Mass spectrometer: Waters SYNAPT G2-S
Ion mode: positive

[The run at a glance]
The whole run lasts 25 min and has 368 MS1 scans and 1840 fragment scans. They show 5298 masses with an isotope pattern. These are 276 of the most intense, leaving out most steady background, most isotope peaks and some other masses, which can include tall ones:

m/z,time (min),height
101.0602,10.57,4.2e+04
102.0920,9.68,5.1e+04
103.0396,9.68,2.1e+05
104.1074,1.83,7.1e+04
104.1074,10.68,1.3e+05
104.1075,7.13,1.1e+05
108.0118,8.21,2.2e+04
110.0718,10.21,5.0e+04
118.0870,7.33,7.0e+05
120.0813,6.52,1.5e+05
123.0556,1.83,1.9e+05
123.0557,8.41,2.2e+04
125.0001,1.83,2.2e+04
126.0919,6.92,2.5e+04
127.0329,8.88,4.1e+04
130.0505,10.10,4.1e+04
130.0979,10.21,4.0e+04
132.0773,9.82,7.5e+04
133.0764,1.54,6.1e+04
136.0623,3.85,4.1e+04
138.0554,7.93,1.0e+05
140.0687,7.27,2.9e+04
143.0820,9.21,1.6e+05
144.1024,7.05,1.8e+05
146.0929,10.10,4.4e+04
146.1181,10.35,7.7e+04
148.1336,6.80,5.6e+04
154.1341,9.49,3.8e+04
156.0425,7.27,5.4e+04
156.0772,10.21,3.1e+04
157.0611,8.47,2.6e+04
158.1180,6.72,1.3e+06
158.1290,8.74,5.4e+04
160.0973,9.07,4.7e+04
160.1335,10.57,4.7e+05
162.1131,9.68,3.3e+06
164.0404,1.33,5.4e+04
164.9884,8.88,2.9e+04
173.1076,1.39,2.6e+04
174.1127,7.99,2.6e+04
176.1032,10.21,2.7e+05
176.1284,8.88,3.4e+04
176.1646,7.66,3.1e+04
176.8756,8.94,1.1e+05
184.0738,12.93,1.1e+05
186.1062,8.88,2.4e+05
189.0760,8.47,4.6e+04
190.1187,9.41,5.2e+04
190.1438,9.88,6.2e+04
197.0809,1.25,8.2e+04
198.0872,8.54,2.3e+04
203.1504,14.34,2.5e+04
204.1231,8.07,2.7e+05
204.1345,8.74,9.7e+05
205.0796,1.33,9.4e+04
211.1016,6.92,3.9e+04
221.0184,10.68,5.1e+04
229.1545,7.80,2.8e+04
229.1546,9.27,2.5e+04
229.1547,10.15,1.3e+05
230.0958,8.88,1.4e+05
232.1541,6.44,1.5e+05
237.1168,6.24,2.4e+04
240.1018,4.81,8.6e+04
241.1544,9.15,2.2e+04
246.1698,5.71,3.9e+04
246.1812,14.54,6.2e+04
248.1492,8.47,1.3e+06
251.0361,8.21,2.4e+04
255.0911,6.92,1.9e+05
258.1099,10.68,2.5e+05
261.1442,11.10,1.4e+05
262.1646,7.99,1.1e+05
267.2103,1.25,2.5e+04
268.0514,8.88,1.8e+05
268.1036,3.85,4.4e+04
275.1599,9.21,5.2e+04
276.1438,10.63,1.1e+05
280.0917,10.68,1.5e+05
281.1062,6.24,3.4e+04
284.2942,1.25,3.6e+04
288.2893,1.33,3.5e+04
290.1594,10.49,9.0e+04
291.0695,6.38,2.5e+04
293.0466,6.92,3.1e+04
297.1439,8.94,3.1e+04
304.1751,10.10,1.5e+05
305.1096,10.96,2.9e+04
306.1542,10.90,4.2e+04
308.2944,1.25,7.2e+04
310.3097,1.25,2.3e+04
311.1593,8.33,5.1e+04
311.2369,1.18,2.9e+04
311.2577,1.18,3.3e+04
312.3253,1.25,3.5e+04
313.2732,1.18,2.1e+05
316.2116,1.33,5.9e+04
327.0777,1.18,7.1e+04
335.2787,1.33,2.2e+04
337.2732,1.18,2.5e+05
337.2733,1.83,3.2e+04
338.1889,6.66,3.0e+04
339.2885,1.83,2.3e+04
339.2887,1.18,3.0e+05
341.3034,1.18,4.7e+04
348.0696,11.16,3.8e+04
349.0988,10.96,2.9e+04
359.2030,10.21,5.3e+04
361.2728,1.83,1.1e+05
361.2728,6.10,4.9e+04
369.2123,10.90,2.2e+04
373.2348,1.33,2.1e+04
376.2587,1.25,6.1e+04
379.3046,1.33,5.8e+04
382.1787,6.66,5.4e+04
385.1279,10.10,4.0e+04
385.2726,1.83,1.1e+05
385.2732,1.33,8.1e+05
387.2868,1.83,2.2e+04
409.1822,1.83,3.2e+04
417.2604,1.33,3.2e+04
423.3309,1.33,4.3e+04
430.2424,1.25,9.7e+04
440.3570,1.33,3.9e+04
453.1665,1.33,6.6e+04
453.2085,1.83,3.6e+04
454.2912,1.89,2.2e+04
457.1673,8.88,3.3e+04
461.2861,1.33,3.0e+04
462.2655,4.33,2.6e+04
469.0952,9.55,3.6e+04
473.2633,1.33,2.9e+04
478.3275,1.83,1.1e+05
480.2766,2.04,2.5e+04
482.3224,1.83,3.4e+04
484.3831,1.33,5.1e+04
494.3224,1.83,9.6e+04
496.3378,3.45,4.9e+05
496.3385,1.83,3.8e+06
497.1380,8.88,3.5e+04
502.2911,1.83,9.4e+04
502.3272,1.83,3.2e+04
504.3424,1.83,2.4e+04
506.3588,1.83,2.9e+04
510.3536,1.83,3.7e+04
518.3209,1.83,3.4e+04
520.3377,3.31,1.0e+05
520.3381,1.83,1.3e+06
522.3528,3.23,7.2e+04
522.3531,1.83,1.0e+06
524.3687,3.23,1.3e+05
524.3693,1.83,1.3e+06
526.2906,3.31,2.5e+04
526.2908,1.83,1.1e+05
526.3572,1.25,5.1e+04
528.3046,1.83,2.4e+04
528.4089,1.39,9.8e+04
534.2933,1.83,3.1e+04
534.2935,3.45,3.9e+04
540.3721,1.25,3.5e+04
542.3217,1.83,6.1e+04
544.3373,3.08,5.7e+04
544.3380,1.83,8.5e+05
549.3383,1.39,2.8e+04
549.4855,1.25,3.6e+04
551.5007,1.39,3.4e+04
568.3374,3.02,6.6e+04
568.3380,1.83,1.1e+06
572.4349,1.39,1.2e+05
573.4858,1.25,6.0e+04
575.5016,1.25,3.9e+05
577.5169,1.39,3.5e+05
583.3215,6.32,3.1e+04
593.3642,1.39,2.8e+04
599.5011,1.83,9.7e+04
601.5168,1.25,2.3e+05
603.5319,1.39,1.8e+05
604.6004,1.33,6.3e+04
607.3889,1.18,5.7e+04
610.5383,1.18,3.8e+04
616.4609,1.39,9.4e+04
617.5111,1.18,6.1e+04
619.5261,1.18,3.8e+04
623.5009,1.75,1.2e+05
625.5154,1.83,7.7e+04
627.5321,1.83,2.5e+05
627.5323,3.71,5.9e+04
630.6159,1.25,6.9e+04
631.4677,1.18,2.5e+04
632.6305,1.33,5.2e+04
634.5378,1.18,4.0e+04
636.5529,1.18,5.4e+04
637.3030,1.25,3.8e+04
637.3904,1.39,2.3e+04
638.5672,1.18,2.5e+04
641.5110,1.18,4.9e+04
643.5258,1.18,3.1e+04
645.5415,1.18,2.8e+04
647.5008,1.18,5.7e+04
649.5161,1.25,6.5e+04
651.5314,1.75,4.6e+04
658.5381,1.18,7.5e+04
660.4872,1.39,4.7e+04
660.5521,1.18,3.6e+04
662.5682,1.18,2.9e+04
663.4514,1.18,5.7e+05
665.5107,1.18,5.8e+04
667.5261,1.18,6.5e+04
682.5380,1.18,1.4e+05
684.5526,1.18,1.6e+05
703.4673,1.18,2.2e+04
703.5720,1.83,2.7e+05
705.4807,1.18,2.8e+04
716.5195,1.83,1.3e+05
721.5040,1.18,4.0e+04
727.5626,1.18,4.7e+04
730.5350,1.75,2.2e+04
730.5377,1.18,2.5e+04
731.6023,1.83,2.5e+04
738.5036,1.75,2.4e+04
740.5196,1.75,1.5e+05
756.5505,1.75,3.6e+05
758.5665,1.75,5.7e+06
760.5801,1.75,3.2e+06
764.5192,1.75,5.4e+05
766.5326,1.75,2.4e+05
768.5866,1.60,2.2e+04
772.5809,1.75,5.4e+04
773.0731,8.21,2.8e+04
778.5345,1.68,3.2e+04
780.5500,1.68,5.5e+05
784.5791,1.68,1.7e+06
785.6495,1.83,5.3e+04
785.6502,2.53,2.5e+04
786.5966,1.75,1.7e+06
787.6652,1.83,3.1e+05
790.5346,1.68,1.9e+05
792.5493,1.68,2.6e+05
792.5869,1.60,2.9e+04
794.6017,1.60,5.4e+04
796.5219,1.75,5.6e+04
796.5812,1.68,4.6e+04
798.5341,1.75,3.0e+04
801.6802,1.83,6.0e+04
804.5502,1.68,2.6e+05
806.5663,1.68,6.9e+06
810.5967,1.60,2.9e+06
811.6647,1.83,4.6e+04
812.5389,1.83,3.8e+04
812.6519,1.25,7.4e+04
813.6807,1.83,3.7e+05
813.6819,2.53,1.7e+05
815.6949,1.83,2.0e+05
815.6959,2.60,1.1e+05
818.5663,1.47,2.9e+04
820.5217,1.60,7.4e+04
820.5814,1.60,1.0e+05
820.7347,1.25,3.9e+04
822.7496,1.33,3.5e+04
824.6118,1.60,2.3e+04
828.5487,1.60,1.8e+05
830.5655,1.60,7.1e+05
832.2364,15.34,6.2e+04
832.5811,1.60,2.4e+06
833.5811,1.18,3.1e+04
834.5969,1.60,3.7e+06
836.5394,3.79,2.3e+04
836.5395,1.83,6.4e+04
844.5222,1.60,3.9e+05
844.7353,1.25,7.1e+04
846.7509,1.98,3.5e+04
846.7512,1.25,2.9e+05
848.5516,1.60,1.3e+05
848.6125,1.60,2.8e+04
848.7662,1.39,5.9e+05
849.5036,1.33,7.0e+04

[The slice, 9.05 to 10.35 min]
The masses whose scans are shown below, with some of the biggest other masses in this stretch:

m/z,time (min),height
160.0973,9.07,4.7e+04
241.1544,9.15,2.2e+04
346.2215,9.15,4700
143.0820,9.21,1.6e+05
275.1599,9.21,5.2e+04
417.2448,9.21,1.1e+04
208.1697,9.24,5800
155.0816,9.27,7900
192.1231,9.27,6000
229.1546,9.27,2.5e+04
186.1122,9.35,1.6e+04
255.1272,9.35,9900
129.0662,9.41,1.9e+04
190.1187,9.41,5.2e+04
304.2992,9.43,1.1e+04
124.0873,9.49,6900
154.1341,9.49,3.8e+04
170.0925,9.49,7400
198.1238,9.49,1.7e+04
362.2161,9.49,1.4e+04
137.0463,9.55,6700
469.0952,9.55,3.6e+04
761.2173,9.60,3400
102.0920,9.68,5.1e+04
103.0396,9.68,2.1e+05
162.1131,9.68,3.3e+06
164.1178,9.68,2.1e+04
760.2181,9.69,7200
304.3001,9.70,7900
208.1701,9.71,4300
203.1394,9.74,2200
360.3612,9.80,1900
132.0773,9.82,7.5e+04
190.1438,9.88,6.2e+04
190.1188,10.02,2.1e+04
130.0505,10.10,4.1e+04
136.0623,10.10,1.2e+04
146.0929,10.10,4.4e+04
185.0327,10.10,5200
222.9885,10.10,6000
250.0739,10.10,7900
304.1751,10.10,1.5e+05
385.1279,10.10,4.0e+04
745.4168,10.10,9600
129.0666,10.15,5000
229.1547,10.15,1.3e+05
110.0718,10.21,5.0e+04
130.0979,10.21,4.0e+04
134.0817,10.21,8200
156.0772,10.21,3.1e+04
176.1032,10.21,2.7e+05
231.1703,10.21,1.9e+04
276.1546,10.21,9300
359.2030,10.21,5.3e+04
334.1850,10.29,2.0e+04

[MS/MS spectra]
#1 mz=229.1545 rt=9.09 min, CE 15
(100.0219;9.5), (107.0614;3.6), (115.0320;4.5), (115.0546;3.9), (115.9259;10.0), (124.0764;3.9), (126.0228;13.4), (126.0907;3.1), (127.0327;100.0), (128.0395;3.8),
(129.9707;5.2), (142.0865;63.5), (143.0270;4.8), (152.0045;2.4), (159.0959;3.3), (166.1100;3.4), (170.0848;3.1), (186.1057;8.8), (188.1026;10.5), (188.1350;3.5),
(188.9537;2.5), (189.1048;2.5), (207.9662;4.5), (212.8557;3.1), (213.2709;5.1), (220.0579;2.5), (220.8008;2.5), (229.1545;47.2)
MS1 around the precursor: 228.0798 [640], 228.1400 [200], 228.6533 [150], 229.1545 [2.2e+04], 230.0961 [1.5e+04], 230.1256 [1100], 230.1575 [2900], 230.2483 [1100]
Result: Tentative composition C11H21N2O3+. This spectrum alone may not be enough to confirm it. Some main peaks are unassigned, so the spectrum may be mixed.

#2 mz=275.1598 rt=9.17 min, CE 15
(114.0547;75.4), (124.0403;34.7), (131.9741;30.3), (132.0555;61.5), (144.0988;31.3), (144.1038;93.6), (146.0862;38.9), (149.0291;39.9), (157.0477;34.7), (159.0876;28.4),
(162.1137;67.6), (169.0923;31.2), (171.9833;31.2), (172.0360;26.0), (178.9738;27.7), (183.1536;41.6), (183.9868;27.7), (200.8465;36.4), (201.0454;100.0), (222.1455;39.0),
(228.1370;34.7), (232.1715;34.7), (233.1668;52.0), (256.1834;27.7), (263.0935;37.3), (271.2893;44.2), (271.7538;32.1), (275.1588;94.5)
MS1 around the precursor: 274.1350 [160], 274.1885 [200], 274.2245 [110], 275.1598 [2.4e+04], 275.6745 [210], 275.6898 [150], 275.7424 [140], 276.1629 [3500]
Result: Low-mass fragments fit 114.0547 C5H8NO2+.

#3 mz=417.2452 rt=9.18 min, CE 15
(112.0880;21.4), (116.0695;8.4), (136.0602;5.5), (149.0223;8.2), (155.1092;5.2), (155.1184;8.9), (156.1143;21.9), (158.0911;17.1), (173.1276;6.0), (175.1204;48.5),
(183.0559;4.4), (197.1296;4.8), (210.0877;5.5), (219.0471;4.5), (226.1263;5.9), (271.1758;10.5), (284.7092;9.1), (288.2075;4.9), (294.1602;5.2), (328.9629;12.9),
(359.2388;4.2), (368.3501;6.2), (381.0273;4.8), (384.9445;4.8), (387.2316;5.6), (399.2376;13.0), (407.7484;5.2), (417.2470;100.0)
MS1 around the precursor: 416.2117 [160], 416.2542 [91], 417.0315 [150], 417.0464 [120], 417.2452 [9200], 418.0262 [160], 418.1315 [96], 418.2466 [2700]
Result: Losses from the precursor: H2O to 399.2376. Likely formula C17H32N6O6 ([M+H]+, ion C17H33N6O6+). This scan alone may not settle the call.

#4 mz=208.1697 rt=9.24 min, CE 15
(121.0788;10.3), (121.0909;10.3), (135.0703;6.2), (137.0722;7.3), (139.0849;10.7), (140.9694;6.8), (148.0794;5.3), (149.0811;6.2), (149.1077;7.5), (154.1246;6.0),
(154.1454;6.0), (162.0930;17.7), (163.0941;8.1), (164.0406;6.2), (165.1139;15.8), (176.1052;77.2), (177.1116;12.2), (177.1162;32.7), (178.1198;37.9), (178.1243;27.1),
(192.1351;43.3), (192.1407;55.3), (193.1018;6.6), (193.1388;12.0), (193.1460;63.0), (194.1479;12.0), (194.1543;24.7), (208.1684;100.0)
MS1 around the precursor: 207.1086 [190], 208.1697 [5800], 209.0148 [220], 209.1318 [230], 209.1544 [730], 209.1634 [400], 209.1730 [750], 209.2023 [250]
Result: Tentative composition C13H22NO+. This scan alone may not settle the call. Some main peaks are unassigned, so the spectrum may be mixed.

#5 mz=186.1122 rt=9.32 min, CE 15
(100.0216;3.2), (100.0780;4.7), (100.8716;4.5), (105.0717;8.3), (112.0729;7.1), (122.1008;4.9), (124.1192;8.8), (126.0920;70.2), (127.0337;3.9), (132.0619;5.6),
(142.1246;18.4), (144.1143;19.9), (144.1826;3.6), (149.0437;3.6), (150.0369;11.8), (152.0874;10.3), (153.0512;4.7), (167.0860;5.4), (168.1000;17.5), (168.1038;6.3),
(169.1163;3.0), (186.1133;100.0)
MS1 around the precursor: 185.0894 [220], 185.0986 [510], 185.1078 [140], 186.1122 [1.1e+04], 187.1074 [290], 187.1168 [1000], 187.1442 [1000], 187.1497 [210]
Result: The ion is C9H16NO3+.

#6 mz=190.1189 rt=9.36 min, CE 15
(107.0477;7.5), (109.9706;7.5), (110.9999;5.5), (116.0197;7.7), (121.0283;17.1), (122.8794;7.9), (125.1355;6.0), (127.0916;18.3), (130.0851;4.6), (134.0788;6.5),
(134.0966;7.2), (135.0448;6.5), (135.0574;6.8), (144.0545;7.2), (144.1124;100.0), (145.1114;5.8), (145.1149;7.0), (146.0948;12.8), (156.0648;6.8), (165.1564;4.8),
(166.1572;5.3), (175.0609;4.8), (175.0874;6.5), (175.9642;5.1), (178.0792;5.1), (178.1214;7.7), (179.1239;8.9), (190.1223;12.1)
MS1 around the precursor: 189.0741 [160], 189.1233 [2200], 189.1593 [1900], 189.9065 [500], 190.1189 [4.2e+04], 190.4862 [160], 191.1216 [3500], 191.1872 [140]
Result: Low-mass fragments fit 144.1124 C6H14N3O+.

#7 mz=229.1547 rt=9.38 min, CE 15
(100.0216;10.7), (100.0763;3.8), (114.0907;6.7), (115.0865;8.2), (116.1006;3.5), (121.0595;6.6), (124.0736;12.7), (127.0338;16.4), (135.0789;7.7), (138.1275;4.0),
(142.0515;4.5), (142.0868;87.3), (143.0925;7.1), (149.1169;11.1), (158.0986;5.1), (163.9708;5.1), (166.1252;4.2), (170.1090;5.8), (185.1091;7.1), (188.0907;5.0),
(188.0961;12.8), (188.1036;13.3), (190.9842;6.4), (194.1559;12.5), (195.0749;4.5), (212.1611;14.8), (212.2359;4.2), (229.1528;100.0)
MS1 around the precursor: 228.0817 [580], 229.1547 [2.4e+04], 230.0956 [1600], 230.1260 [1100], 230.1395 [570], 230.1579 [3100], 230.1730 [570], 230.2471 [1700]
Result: Assigned product ions: 149.1169 C7H17O3+, 142.0868 C7H12NO2+, 115.0865 C5H11N2O+. Tentative composition C11H21N2O3+.

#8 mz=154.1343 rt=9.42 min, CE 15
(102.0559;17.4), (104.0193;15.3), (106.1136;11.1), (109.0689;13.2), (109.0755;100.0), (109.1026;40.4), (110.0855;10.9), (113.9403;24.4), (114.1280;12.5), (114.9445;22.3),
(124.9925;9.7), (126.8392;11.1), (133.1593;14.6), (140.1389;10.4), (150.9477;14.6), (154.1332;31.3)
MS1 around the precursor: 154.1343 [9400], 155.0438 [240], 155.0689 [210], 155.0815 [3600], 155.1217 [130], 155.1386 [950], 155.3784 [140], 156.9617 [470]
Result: Tentative composition C8H16N3+. This scan alone may not settle the call.

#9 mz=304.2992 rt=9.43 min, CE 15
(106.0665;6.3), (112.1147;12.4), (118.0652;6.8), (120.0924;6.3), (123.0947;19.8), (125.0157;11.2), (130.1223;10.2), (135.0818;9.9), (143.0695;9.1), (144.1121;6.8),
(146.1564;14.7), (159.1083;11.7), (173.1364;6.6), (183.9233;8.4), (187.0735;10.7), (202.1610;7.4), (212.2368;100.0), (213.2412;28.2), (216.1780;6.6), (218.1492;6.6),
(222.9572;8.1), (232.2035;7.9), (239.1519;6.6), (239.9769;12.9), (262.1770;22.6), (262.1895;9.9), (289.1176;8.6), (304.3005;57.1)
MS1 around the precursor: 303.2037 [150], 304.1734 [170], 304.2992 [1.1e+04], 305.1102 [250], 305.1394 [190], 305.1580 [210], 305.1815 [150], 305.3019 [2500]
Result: Tentatively Benzododecinium, CCCCCCCCCCCC[N+](C)(C)Cc1ccccc1 or a related isomer (C21H38N, [M]+).

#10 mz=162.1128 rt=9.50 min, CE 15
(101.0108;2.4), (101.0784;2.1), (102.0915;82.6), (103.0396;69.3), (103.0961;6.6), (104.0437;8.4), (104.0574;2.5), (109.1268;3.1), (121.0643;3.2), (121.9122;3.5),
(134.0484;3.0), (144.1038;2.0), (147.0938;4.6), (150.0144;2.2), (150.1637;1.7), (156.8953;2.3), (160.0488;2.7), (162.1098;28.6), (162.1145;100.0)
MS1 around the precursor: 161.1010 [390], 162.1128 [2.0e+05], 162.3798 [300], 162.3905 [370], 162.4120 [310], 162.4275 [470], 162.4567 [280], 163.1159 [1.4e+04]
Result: Losses from the precursor: C3H9N to 103.0396, C2H4O2 to 102.0915. The ion is C7H16NO3+. This scan alone may not settle the call.

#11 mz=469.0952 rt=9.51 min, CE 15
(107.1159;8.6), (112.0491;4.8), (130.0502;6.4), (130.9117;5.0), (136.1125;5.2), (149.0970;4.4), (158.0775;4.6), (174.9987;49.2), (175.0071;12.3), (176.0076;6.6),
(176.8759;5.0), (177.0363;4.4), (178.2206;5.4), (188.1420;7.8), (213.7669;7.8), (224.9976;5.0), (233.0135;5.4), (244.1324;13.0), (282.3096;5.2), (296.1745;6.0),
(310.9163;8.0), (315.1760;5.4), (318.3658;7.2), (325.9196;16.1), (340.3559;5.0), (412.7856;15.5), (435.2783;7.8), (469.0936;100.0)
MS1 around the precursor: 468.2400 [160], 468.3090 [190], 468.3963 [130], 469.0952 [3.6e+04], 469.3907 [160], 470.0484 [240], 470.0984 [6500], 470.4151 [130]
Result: Likely inorganic or metal-containing ion. This scan alone may not settle the call.

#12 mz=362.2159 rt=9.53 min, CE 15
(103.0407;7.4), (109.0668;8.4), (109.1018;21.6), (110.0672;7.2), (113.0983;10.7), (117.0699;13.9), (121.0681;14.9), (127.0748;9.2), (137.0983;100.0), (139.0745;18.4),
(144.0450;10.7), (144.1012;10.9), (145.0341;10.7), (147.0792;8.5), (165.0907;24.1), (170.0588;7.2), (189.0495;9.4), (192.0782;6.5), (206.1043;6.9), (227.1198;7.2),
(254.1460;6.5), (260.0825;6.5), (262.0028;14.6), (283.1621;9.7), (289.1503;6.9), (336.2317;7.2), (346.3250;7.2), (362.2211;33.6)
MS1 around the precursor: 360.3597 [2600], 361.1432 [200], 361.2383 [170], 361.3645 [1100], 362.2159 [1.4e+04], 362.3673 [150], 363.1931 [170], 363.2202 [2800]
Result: Low-mass fragments fit 117.0699 C9H9+, 109.1018 C8H13+.

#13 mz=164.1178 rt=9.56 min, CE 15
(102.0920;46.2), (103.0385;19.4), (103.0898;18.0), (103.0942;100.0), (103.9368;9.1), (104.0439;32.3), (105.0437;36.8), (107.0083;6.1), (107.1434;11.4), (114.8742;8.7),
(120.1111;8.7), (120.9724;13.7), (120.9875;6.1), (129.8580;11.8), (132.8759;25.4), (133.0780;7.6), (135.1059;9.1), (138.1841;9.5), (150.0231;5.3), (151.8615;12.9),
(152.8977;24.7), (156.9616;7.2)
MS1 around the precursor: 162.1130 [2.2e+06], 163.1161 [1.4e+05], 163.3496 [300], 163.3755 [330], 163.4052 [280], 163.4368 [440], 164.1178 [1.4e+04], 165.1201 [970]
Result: Low-mass fragments fit 102.0920 C5H12NO+.

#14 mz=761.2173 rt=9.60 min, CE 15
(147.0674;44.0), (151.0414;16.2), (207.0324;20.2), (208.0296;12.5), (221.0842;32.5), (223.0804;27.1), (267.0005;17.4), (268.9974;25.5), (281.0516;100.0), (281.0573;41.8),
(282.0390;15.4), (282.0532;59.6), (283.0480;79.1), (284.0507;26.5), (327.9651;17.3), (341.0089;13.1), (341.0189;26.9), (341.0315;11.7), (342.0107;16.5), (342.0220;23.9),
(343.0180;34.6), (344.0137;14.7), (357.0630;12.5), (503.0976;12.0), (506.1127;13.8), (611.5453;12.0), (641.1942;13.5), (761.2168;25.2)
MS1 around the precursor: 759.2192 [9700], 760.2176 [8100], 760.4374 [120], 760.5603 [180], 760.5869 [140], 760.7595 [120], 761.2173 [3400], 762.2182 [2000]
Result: Likely siloxane background ion. This scan alone may not settle the call.

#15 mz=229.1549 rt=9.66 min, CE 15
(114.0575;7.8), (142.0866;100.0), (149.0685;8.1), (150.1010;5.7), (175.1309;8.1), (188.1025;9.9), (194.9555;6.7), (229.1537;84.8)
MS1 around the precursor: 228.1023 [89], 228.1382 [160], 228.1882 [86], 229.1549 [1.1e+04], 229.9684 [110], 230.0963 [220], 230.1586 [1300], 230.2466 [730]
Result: [M]+ of C11H21N2O3; best candidate, uncertain: Tmap, CC(C(=O)N1CCCC1C(=O)[O-])[N+](C)(C)C. This scan alone may not settle the call.
Structure candidates for C11H20N2O3 [M]+, most likely first: Tmap, CC(C(=O)N1CCCC1C(=O)[O-])[N+](C)(C)C (0.63); none of these (0.37)

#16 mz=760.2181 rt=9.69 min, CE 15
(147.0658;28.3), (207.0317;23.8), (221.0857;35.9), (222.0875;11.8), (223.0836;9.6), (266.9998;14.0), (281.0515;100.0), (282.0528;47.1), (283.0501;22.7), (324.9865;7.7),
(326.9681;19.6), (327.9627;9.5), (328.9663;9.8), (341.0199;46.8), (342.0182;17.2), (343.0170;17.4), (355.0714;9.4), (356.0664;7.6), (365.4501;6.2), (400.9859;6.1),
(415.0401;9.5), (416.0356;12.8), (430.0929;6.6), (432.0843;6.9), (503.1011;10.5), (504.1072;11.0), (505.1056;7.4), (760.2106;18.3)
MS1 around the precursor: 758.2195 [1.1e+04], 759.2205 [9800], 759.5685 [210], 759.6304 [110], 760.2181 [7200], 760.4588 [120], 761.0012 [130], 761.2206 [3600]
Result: Likely siloxane background ion.

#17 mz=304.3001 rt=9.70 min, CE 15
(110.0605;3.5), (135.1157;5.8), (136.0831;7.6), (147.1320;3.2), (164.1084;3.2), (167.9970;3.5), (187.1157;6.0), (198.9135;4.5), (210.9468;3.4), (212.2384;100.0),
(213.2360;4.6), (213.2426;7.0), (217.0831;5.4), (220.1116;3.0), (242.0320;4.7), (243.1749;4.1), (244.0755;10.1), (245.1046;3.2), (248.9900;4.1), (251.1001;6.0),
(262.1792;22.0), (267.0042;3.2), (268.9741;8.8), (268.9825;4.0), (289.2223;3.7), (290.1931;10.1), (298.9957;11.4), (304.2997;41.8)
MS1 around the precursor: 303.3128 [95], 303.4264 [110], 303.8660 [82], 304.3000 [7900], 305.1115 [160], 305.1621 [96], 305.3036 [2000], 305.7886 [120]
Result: Tentatively Benzododecinium, CCCCCCCCCCCC[N+](C)(C)Cc1ccccc1 or a related isomer (C21H38N, [M]+).

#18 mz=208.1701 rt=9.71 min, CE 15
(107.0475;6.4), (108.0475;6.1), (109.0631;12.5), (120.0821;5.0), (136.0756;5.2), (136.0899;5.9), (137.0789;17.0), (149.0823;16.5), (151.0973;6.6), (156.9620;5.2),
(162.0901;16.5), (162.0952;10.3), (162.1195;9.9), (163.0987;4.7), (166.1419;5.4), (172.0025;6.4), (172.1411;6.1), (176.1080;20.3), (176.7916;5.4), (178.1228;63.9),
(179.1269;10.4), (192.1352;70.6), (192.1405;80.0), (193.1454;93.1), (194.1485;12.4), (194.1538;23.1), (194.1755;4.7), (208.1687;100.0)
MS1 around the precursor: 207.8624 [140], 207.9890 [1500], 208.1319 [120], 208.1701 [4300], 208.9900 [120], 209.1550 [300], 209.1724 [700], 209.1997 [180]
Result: Tentative composition C13H22NO+. This scan alone may not settle the call.

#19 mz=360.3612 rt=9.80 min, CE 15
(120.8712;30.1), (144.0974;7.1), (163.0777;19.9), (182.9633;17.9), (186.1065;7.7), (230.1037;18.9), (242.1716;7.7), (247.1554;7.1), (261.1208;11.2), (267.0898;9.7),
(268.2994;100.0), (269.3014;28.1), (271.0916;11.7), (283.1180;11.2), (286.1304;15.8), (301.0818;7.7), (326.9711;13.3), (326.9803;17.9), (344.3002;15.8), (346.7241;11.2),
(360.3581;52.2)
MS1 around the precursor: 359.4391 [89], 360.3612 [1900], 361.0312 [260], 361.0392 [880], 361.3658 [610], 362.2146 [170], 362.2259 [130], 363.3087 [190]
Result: Tentatively Cetalkonium, CCCCCCCCCCCCCCCC[N+](C)(C)Cc1ccccc1 or a related isomer (C25H46N, [M]+). Some main peaks are unassigned, so the spectrum may be mixed. The spectrum may be mixed.

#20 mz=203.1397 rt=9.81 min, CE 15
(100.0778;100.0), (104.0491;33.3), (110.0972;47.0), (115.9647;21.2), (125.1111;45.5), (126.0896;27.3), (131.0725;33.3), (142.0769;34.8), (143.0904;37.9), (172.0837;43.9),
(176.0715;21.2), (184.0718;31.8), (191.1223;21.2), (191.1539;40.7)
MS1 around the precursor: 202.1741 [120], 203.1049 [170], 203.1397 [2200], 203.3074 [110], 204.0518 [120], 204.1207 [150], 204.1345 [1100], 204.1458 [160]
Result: Low-mass fragments fit 110.0972 C7H12N+.

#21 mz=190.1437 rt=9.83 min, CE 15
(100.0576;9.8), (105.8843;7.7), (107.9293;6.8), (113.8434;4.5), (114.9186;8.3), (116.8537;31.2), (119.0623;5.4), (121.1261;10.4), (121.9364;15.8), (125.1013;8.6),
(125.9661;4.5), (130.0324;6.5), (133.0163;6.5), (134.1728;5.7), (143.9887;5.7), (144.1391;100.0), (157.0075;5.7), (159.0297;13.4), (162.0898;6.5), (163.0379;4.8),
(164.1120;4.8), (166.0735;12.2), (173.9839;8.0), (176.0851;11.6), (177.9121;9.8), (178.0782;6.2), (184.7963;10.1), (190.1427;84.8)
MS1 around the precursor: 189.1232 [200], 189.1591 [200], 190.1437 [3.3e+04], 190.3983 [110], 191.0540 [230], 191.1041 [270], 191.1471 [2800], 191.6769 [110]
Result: Losses from the precursor: CH2O2 to 144.1391. Tentative composition C9H20NO3+.

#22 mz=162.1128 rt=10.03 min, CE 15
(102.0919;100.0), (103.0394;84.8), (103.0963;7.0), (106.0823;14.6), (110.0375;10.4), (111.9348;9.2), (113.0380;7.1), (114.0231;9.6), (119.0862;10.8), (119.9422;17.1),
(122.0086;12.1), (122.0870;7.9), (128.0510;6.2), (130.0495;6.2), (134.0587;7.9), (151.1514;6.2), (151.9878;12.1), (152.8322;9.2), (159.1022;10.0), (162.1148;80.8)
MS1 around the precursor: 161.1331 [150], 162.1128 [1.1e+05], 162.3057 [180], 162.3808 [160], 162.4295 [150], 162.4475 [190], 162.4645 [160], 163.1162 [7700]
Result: Losses from the precursor: C3H9N to 103.0394, C2H4O2 to 102.0919. Low-mass fragments fit 103.0394 C4H7O3+. Formula candidates: C7H16NO3+ 0.11.

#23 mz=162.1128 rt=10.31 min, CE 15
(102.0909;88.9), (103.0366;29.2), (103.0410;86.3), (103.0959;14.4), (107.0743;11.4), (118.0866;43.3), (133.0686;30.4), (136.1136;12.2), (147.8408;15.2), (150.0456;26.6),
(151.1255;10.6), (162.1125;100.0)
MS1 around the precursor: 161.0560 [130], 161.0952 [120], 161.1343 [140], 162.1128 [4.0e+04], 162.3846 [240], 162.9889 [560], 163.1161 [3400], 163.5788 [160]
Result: Losses from the precursor: C3H9N to 103.0410. Low-mass fragments fit 118.0866 C5H12NO2+.

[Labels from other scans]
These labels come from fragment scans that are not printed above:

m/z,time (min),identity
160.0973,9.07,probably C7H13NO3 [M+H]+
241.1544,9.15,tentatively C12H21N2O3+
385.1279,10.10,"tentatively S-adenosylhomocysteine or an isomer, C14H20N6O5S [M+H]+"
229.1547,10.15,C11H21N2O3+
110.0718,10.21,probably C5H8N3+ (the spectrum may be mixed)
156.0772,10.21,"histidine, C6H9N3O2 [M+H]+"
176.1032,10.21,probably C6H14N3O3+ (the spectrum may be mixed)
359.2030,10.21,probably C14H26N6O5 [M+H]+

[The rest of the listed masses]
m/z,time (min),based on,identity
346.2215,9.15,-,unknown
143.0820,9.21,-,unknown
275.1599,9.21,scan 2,unknown
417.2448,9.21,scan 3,probably C17H32N6O6 [M+H]+
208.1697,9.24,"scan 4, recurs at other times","tentatively C13H22NO+ (the spectrum may be mixed) (perhaps background, or a peak's tail)"
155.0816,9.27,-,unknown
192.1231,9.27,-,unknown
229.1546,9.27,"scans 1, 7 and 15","tentatively Tmap, C11H21N2O3 [M]+"
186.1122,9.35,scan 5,C9H16NO3+
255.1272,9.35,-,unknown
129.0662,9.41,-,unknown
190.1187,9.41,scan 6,unknown
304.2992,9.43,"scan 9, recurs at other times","tentatively Benzododecinium or an isomer, C21H38N [M]+, usually a lab contaminant (perhaps background, or a peak's tail)"
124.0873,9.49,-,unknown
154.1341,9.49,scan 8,tentatively C8H16N3+
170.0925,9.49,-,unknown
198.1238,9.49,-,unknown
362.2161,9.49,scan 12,unknown
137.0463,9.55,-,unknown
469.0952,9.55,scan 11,probably an inorganic or metal-containing ion
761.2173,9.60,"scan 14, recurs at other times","probably a siloxane background ion (perhaps background, or a peak's tail)"
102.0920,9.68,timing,probably an in-source fragment of the molecule that gives 162.1131 (C7H16NO3+)
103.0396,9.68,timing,probably an in-source fragment of the molecule that gives 162.1131 (C7H16NO3+)
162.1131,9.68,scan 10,probably C7H16NO3+
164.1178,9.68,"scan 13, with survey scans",probably an isotope peak of 162.1131
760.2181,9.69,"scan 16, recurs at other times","probably a siloxane background ion (perhaps background, or a peak's tail)"
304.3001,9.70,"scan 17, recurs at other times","tentatively Benzododecinium or an isomer, C21H38N [M]+, usually a lab contaminant (perhaps background, or a peak's tail)"
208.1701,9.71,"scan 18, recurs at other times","tentatively C13H22NO+ (perhaps background, or a peak's tail)"
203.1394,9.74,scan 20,unknown
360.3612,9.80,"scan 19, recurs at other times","tentatively Cetalkonium or an isomer, C25H46N [M]+ (the spectrum may be mixed), usually a lab contaminant (perhaps background, or a peak's tail)"
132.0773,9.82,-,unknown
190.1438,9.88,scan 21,tentatively C9H20NO3+
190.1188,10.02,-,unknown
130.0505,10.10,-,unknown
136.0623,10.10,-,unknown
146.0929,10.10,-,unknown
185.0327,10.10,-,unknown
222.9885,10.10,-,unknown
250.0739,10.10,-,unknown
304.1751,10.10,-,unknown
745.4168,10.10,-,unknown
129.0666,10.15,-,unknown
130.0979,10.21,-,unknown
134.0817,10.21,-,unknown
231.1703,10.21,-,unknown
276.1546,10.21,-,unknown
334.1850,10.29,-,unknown